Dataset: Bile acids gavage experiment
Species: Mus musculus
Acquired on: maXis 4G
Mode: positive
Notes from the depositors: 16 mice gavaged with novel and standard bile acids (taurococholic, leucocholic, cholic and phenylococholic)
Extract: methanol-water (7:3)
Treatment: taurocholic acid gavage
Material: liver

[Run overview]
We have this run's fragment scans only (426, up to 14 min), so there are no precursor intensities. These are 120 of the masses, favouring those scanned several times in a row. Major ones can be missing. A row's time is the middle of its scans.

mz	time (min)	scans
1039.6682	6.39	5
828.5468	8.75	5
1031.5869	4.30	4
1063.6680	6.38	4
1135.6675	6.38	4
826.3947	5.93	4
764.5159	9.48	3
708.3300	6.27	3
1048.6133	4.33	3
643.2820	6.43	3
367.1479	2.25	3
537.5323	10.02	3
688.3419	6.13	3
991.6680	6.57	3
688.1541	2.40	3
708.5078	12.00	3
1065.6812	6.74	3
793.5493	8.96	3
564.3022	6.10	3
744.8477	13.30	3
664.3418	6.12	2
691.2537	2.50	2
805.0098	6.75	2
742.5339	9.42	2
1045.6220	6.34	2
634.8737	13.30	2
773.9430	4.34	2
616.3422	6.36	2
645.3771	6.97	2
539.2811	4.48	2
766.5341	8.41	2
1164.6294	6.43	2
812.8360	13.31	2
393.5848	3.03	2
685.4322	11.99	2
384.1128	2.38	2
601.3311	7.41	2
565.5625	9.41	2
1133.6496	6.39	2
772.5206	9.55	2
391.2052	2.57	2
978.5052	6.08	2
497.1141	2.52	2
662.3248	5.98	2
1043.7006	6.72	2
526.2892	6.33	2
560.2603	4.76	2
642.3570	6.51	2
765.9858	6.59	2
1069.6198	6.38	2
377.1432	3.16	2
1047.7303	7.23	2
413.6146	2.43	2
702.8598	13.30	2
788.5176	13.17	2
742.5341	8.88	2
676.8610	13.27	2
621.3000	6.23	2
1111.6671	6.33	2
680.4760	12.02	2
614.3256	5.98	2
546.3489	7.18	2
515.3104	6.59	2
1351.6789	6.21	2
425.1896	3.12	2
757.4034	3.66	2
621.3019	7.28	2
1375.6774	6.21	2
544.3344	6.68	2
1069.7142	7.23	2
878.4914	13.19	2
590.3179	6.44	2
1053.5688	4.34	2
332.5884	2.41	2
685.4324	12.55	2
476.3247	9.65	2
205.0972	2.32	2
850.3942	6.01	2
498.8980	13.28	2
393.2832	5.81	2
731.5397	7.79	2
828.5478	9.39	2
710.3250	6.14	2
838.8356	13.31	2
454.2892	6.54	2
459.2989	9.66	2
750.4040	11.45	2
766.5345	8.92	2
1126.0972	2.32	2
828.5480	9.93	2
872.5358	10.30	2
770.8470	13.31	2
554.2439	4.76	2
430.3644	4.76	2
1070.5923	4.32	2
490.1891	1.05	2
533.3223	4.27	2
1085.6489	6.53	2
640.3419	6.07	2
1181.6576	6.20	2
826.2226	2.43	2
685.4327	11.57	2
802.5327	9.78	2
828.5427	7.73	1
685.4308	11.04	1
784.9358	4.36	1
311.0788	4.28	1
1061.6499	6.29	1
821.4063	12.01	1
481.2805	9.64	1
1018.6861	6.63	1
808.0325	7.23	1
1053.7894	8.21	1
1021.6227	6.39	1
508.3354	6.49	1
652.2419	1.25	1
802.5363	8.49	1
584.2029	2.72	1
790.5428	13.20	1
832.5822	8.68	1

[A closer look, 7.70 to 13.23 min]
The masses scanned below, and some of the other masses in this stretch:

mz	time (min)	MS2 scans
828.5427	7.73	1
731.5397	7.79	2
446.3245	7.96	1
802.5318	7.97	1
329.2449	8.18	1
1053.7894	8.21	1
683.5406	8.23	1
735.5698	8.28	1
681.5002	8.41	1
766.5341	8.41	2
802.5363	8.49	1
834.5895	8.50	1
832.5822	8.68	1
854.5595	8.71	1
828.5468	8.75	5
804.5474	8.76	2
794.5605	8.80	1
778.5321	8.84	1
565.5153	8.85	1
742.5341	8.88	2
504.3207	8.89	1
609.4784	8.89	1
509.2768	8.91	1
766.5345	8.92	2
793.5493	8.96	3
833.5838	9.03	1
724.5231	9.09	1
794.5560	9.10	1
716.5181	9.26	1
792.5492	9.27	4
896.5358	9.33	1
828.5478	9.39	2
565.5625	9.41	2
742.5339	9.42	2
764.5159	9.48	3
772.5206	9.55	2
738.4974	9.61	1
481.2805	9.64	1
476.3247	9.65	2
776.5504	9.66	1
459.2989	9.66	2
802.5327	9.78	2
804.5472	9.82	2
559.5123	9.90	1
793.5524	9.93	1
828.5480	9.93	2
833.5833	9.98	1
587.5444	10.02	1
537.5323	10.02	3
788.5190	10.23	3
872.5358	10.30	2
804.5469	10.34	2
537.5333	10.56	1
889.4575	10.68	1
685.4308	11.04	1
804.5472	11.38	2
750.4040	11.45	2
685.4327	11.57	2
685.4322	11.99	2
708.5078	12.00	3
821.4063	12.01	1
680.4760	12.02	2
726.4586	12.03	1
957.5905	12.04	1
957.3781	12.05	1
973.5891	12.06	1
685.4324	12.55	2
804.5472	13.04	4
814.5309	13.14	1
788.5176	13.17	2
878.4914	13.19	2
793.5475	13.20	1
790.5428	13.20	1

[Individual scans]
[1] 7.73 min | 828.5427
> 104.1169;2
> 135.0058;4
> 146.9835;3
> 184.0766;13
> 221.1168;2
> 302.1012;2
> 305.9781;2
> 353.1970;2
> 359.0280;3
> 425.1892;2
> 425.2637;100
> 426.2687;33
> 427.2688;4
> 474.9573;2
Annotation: C48H79NO8P+; most likely C48H78NO8P as [M+H]+. No structure assigned. A better scan would help confirm this.
Peak assignments: m/z 184.0766 C12H10NO+

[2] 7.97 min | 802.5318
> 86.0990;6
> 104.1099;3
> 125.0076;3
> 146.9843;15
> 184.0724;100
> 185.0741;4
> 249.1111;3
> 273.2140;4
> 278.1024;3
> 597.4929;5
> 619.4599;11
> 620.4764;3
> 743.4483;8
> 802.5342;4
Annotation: C46H77NO8P+; most likely C46H76NO8P as [M+H]+. No structure assigned. A better scan would help confirm this.
Peak assignments: m/z 802.5342 precursor; m/z 184.0724 C5H15NO4P+; m/z 146.9843 C4H4O4P+

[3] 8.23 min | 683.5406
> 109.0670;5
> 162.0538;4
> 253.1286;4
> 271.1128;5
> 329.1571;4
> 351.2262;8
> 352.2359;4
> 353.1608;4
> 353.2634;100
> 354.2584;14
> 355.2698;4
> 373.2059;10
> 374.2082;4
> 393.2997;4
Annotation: Ion formula C38H76NaO8+; adduct and structure open. A better scan would help confirm this.

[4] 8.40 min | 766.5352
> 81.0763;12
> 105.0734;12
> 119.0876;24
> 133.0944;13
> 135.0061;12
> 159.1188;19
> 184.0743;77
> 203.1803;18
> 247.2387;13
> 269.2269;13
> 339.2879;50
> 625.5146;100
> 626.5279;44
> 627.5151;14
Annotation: Ion formula C43H77NO8P+; adduct and structure open. Likely class: Glycerophospholipids.
Peak assignments: m/z 626.5279 C37H73NO4P+ (loss of C6H4O4); m/z 339.2879 C21H39O3+; m/z 269.2269 C20H29+; m/z 203.1803 C15H23+; m/z 184.0743 C5H15NO4P+

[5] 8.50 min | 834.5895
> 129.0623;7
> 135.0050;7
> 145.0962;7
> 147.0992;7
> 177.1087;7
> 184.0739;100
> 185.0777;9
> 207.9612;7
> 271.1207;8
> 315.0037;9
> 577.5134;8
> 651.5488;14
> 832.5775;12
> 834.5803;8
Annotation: C48H85NO8P+; most likely C48H84NO8P as [M+H]+. No structure assigned. Likely class: Glycerophospholipids. A better scan would help confirm this.
Peak assignments: m/z 184.0739 C5H15NO4P+

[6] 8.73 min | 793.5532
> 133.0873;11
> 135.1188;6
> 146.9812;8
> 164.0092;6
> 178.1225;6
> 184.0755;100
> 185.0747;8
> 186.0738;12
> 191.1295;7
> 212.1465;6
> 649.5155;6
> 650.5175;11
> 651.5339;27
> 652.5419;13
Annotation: Best ion formula, uncertain: C45H79NO8P+. Likely class: Glycerophospholipids. The selected precursor is its M+1 isotope peak.

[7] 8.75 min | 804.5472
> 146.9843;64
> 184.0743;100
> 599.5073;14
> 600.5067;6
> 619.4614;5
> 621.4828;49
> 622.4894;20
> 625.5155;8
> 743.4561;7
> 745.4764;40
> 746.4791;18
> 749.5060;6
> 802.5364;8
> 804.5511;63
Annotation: Ion formula C44H80NNaO8P+; adduct and structure open.
Peak assignments: m/z 804.5511 precursor; m/z 749.5060 C41H75NaO8P+ (loss of C3H5N); m/z 745.4764 C41H71NaO8P+ (loss of C3H9N); m/z 600.5067 C33H72NNaO4P+; m/z 146.9843 C4H4O4P+

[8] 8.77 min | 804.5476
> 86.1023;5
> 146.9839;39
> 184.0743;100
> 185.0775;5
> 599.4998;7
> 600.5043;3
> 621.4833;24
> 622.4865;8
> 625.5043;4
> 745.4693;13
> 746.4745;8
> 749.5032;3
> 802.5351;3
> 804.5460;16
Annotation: Ion formula C44H80NNaO8P+; adduct and structure open. Likely class: Glycerophospholipids.
Peak assignments: m/z 804.5460 precursor; m/z 746.4745 C40H70NNaO8P+ (loss of C4H10); m/z 146.9839 C4H4O4P+

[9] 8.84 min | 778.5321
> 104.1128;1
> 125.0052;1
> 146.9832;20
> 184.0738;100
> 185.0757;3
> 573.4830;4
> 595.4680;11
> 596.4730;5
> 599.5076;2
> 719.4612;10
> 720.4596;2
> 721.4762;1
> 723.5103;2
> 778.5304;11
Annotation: Lipid PC 36:6 (C44H76NO8P, [M+H]+); chains and positions are not fixed.
Peak assignments: m/z 778.5304 precursor; m/z 719.4612 C41H68O8P+ (loss of C3H9N); m/z 184.0738 C5H15NO4P+; m/z 146.9832 C4H4O4P+

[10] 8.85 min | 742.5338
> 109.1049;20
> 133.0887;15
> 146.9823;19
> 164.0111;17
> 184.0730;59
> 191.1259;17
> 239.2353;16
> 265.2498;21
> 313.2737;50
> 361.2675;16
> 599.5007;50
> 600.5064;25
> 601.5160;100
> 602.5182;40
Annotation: Ion formula C41H77NO8P+; adduct and structure open. Likely class: Glycerophospholipids.
Peak assignments: m/z 601.5160 C39H69O4+ (loss of C2H8NO4P); m/z 313.2737 C19H37O3+; m/z 184.0730 C5H15NO4P+; m/z 164.0111 C4H7NO4P+

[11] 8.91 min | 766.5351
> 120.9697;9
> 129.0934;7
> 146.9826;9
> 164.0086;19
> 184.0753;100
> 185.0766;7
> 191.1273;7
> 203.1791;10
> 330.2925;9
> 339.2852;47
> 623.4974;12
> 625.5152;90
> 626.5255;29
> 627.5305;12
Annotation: Ion formula C43H77NO8P+; adduct and structure open. Likely class: Glycerophospholipids.
Peak assignments: m/z 626.5255 C37H73NO4P+ (loss of C6H4O4); m/z 203.1791 C15H23+; m/z 191.1273 C9H19O4+; m/z 184.0753 C12H10NO+; m/z 120.9697 C2H2O4P+

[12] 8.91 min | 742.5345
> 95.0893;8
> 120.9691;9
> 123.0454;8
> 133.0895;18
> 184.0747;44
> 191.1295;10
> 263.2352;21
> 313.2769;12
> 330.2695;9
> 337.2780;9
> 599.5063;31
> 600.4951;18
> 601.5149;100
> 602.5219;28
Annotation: Ion formula C41H77NO8P+; adduct and structure open. Likely class: Glycerophospholipids.
Peak assignments: m/z 599.5063 C39H67O4+; m/z 313.2769 C22H35N+•; m/z 191.1295 C9H19O4+; m/z 133.0895 C9H11N+•; m/z 123.0454 C7H7O2+; m/z 120.9691 C2H2O4P+

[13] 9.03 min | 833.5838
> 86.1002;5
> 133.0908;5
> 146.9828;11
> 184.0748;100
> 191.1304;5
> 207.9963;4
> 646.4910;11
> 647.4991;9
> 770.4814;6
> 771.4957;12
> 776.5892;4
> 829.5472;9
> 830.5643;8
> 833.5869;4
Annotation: Likely the lipid PC 40:7 (C48H82NO8P, [M+H]+). The selected precursor is its M+1 isotope peak.

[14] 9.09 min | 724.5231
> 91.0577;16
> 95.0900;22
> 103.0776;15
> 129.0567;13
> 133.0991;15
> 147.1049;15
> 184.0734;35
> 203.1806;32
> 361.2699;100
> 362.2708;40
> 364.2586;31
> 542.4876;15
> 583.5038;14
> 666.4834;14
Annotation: Ion formula C41H75NO7P+; adduct and structure open.
Peak assignments: m/z 666.4834 C38H69NO6P+ (loss of C3H6O); m/z 364.2586 C22H36O4+•; m/z 203.1806 C15H23+; m/z 184.0734 C5H15NO4P+; m/z 147.1049 C10H13N+•; m/z 129.0567 C9H7N+•

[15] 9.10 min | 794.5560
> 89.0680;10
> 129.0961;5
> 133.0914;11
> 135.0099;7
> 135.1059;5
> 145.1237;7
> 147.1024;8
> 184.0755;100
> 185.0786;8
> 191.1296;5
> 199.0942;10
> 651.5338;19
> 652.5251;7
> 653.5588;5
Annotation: Best ion formula, uncertain: C43H82NNaO8P+. This ion alone may not settle the call.
Peak assignments: m/z 653.5588 C38H79NaO4P+ (loss of C5H3NO4); m/z 199.0942 C8H16NaO4+; m/z 191.1296 C9H19O4+; m/z 184.0755 C12H10NO+; m/z 147.1024 C7H15O3+; m/z 145.1237 C8H17O2+

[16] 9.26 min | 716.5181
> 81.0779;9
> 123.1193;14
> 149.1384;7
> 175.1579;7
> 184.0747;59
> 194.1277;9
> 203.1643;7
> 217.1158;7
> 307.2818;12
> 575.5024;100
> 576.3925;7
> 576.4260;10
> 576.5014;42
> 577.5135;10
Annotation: Ion formula C39H75NO8P+; adduct and structure open. Likely class: Glycerophospholipids.
Peak assignments: m/z 576.5014 C36H66NO4+ (loss of C3H9O4P); m/z 575.5024 C37H67O4+ (loss of C2H8NO4P); m/z 203.1643 C11H23O3+

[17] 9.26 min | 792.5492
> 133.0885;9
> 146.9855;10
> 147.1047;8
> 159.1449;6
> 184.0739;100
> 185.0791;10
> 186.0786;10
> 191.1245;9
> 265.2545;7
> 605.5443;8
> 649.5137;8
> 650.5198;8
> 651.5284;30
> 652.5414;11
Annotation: Ion formula C45H79NO8P+; adduct and structure open. Likely class: Glycerophospholipids.
Peak assignments: m/z 652.5414 C39H75NO4P+ (loss of C6H4O4); m/z 265.2545 C18H33O+; m/z 184.0739 C5H15NO4P+; m/z 146.9855 C4H4O4P+

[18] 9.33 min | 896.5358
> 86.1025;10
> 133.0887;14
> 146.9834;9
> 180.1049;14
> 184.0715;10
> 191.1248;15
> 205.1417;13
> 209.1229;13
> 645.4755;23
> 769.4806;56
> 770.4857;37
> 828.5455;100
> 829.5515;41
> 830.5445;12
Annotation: Best ion formula, uncertain: C49H80NNaO10P+. This ion alone may not settle the call.

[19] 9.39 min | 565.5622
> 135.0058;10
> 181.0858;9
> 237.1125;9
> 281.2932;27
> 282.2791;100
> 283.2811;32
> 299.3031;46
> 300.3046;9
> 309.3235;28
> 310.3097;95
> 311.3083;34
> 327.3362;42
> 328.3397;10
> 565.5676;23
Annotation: Best ion formula, uncertain: C36H73N2O2+. The call may need more than this one scan.
Peak assignments: m/z 565.5676 precursor; m/z 327.3362 C20H43N2O+; m/z 311.3083 C19H39N2O+; m/z 310.3097 C20H40NO+; m/z 282.2791 C18H36NO+
Structure candidates for C36H72N2O2 [M+H]+, most likely first: N-[2-(hexadecanoylamino)ethyl]octadecanamide, CCCCCCCCCCCCCCCCCC(=O)NCCNC(=O)CCCCCCCCCCCCCCC (10%); CCCCCCCCCCCCCCCC(=O)NCCN(CC)C(=O)CCCCCCCCCCCCCCC (in silico) (4%); none of these (86%)

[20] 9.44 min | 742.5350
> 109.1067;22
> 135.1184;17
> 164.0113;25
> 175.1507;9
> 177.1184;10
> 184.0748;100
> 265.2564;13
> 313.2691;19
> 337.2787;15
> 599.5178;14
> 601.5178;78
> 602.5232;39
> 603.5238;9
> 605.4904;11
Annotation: Ion formula C41H77NO8P+; adduct and structure open. Likely class: Glycerophospholipids.
Peak assignments: m/z 605.4904 C34H70O6P+ (loss of C7H7NO2); m/z 601.5178 C39H69O4+ (loss of C2H8NO4P); m/z 599.5178 C36H72O4P+ (loss of C5H5NO4); m/z 337.2787 C24H35N+•; m/z 164.0113 C4H7NO4P+

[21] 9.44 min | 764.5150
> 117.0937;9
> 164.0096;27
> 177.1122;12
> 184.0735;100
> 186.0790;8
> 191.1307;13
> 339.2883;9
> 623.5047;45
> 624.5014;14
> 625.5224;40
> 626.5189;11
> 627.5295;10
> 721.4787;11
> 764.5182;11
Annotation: Ion formula C41H76NNaO8P+; adduct and structure open. Likely class: Glycerophospholipids.
Peak assignments: m/z 764.5182 precursor; m/z 721.4787 C39H71NaO8P+ (loss of C2H5N); m/z 626.5189 C40H68NO4+; m/z 191.1307 C12H17NO+•; m/z 164.0096 C2H8NNaO4P+

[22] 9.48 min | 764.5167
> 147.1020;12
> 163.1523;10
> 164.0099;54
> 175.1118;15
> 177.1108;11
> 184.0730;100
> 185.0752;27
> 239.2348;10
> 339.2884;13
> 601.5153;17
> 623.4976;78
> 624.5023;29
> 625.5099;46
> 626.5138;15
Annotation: Ion formula C41H76NNaO8P+; adduct and structure open. Likely class: Glycerophospholipids.
Peak assignments: m/z 175.1118 C12H15O+; m/z 147.1020 C7H15O3+

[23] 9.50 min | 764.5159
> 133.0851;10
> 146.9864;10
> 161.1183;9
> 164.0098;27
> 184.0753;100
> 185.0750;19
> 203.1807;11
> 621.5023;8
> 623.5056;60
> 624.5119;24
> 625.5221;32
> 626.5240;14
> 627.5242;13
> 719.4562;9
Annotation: Ion formula C41H76NNaO8P+; adduct and structure open. Likely class: Glycerophospholipids. This ion alone may not settle the call.
Peak assignments: m/z 203.1807 C15H23+; m/z 184.0753 C12H10NO+; m/z 161.1183 C8H17O3+

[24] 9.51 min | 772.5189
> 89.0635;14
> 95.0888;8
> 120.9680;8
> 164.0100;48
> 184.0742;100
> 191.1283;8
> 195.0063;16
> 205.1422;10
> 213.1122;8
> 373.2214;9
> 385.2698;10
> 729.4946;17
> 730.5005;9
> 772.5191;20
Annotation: Ion formula C43H76NNaO7P+; adduct and structure open. Likely class: Glycerophospholipids. This ion alone may not settle the call.
Peak assignments: m/z 772.5191 precursor; m/z 213.1122 C11H17O4+; m/z 205.1422 C10H21O4+; m/z 191.1283 C9H19O4+; m/z 120.9680 C2H2O4P+

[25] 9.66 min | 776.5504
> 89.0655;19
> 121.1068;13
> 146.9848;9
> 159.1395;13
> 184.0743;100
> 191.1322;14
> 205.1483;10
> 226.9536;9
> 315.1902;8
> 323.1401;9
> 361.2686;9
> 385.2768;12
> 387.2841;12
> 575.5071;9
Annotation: Best ion formula, uncertain: C45H79NO7P+. A better scan would help confirm this.
Peak assignments: m/z 323.1401 C17H24O4P+; m/z 191.1322 C12H17NO+•; m/z 184.0743 C5H15NO4P+; m/z 159.1395 C9H19O2+; m/z 146.9848 C4H4O4P+

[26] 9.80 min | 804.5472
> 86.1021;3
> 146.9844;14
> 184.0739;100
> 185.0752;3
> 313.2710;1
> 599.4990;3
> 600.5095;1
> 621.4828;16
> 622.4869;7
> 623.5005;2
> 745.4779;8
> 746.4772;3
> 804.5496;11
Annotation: Lipid PC 38:7 (C46H78NO8P, [M+H]+); chains and positions are not fixed.
Peak assignments: m/z 804.5496 precursor; m/z 745.4779 C43H70O8P+ (loss of C3H9N); m/z 184.0739 C5H15NO4P+; m/z 146.9844 C4H4O4P+

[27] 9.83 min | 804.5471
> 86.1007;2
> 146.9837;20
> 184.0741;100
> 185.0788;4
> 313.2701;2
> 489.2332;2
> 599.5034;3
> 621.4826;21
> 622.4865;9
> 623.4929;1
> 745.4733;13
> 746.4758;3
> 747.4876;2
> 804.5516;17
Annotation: Lipid PC 38:7 (C46H78NO8P, [M+H]+); chains and positions are not fixed.
Peak assignments: m/z 804.5516 precursor; m/z 184.0741 C5H15NO4P+; m/z 146.9837 C4H4O4P+

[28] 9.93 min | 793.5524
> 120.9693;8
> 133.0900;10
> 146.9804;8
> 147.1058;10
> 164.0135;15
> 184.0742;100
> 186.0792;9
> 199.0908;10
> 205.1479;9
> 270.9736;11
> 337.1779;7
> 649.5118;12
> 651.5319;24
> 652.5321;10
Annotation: Best ion formula, uncertain: C45H79NO8P+. Likely class: Glycerophospholipids. The selected precursor is its M+1 isotope peak.

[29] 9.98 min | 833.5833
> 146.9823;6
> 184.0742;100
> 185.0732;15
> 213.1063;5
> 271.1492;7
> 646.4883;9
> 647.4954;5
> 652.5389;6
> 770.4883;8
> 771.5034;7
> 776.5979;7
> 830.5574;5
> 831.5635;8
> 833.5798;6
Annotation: A weak lead: PC 40:7, C48H82NO8P, [M+H]+. The selected precursor is its M+1 isotope peak.

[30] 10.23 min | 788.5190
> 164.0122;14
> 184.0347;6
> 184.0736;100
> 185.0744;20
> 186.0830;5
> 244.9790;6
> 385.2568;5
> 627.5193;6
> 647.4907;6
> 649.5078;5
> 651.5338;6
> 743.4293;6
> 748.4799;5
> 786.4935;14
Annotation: Formula only (level 4): ion C45H75NO8P+; adduct uncertain.
Peak assignments: m/z 651.5338 C43H71O4+ (loss of C2H4NO4P); m/z 184.0736 C5H15NO4P+

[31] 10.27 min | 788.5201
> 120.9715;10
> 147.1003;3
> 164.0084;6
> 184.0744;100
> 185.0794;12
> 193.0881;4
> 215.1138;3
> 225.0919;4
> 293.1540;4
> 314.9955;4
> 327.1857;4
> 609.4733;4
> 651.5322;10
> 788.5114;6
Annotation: Precursor ion composition C45H75NO8P+; no structure assigned.
Peak assignments: m/z 184.0744 C5H15NO4P+

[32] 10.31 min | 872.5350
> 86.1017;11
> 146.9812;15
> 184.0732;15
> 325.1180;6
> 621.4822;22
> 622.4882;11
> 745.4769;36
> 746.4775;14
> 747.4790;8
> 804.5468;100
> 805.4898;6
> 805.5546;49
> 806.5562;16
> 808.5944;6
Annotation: Best ion formula, uncertain: C47H80NNaO10P+. This ion alone may not settle the call.
Peak assignments: m/z 146.9812 C2H5NaO4P+

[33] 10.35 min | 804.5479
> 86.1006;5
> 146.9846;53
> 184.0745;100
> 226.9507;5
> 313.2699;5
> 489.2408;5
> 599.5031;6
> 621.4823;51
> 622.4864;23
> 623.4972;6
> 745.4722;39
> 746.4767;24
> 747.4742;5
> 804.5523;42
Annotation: Ion formula C44H80NNaO8P+; adduct and structure open. Likely class: Glycerophospholipids.
Peak assignments: m/z 804.5523 precursor; m/z 746.4767 C40H70NNaO8P+ (loss of C4H10); m/z 489.2408 C25H39NaO6P+; m/z 146.9846 C4H4O4P+

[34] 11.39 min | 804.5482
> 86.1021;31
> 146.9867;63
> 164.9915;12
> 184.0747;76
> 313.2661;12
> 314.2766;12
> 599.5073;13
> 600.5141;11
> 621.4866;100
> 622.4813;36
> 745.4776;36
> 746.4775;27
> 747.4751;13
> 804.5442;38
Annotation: C46H79NO8P+; most likely C46H78NO8P as [M+H]+. No structure assigned. Likely class: Glycerophospholipids.
Peak assignments: m/z 746.4775 C42H69NO8P+ (loss of C4H10); m/z 745.4776 C43H70O8P+ (loss of C3H9N)

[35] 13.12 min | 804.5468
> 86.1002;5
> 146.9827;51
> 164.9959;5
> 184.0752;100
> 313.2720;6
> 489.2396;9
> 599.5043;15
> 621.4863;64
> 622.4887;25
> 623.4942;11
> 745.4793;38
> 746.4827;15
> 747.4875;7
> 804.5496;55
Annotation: Ion formula C44H80NNaO8P+; adduct and structure open. Likely class: Glycerophospholipids.
Peak assignments: m/z 804.5496 precursor; m/z 745.4793 C41H71NaO8P+ (loss of C3H9N); m/z 489.2396 C25H39NaO6P+; m/z 313.2720 C19H37O3+; m/z 184.0752 C12H10NO+; m/z 146.9827 C2H5NaO4P+

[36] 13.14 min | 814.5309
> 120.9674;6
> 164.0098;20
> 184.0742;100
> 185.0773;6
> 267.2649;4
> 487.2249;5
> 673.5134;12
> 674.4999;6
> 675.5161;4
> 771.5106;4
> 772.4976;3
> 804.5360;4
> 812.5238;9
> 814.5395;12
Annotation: Ion formula C45H78NNaO8P+; adduct and structure open. Likely class: Glycerophospholipids. A better scan would help confirm this.
Peak assignments: m/z 814.5395 precursor; m/z 487.2249 C25H37NaO6P+

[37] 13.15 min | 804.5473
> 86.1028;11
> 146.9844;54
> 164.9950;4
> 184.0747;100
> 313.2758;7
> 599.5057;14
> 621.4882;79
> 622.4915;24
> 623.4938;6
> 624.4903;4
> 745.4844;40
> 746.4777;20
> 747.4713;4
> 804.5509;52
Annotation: Ion formula C44H80NNaO8P+; adduct and structure open.
Peak assignments: m/z 804.5509 precursor; m/z 746.4777 C40H70NNaO8P+ (loss of C4H10); m/z 745.4844 C41H71NaO8P+ (loss of C3H9N); m/z 313.2758 C19H37O3+; m/z 146.9844 C4H4O4P+

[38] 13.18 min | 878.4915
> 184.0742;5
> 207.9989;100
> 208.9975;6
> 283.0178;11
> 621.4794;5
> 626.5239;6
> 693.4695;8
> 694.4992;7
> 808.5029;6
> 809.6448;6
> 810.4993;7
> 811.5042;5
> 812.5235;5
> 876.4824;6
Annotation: Best ion formula, uncertain: C48H74NNaO10P+. Likely class: Glycerophospholipids.
Peak assignments: m/z 208.9975 C7H7NaO4P+; m/z 207.9989 C3H8NNaO6P+

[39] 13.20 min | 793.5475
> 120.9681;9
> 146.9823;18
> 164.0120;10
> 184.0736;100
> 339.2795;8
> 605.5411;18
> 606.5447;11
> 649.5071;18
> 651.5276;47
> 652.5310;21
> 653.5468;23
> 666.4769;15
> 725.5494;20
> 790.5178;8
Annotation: Best ion formula, uncertain: C44H78N2O8P+. A better scan would help confirm this.
Peak assignments: m/z 606.5447 C38H72NO4+ (loss of C6H6NO4P); m/z 184.0736 C5H15NO4P+; m/z 164.0120 C4H7NO4P+; m/z 120.9681 C2H2O4P+

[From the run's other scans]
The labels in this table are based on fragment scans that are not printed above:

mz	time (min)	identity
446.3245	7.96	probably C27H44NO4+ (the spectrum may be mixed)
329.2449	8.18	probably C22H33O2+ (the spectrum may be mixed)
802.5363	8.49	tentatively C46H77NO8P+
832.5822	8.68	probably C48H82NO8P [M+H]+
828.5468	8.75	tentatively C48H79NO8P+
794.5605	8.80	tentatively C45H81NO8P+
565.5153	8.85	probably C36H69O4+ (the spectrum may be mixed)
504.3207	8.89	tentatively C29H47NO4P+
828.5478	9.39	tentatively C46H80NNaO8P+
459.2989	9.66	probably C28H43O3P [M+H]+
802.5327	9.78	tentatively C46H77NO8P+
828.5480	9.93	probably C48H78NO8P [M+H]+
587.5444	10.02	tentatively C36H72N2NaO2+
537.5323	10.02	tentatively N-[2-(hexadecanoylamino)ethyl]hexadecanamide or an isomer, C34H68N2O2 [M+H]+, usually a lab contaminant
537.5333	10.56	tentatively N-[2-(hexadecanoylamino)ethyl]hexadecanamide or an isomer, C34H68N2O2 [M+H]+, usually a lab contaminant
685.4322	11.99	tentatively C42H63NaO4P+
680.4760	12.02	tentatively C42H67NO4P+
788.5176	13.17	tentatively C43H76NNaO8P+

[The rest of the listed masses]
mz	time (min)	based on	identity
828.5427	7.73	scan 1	probably C48H78NO8P [M+H]+
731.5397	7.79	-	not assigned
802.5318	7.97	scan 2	probably C46H76NO8P [M+H]+
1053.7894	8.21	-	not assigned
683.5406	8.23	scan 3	probably C38H76NaO8+
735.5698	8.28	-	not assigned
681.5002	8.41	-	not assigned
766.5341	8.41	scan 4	C43H77NO8P+
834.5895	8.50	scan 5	probably C48H84NO8P [M+H]+
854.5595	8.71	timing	probably [M+Na]+ of the molecule that gives 832.5822 (C48H82NO8P)
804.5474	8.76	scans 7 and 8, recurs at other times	C44H80NNaO8P+ (perhaps background, or a peak's tail)
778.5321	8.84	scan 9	PC 36:6, C44H76NO8P [M+H]+
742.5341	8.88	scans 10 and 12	C41H77NO8P+
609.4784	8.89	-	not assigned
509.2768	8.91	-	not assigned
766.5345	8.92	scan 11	C43H77NO8P+
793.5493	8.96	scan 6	perhaps an isotope peak of C45H79NO8P+
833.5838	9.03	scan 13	perhaps an isotope peak of C48H83NO8P+
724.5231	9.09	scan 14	C41H75NO7P+
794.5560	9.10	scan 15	tentatively C43H82NNaO8P+
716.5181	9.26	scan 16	C39H75NO8P+
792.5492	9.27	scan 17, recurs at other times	C45H79NO8P+ (perhaps background, or a peak's tail)
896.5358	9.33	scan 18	tentatively C49H80NNaO10P+
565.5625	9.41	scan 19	tentatively C36H73N2O2+
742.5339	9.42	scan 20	C41H77NO8P+
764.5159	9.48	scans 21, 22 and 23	C41H76NNaO8P+
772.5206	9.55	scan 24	probably C43H76NNaO7P+
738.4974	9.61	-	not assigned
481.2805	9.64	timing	probably [M+Na]+ of the molecule that gives 459.2989 (C28H43O3P)
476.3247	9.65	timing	probably [M+NH4]+ of the molecule that gives 459.2989 (C28H43O3P)
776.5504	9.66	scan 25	tentatively C45H79NO7P+
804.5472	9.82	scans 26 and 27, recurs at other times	PC 38:7, C46H78NO8P [M+H]+ (perhaps background, or a peak's tail)
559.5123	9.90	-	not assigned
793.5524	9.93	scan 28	perhaps an isotope peak of C45H79NO8P+
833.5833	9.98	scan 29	perhaps an isotope peak of C48H83NO8P+
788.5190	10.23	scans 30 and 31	C45H75NO8P+
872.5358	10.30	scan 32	tentatively C47H80NNaO10P+
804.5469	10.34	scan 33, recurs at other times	C44H80NNaO8P+ (perhaps background, or a peak's tail)
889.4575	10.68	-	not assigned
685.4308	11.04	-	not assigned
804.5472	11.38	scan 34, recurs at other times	probably C46H78NO8P [M+H]+ (perhaps background, or a peak's tail)
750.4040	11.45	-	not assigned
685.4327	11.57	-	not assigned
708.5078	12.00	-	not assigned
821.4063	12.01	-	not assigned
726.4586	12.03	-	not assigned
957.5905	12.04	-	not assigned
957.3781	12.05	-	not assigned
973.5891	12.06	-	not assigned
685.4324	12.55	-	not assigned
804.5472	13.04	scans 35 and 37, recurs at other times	C44H80NNaO8P+ (perhaps background, or a peak's tail)
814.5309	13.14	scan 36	probably C45H78NNaO8P+
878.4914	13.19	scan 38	tentatively C48H74NNaO10P+
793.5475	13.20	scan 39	tentatively C44H78N2O8P+
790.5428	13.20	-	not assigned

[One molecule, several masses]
- At 8.68 min, 2 masses probably come from one molecule, C48H82NO8P: 832.5822 [M+H]+ and 854.5595 [M+Na]+.
- At 9.66 min, 3 masses probably come from one molecule, C28H43O3P: 459.2989 [M+H]+, 481.2805 [M+Na]+ and 476.3247 [M+NH4]+.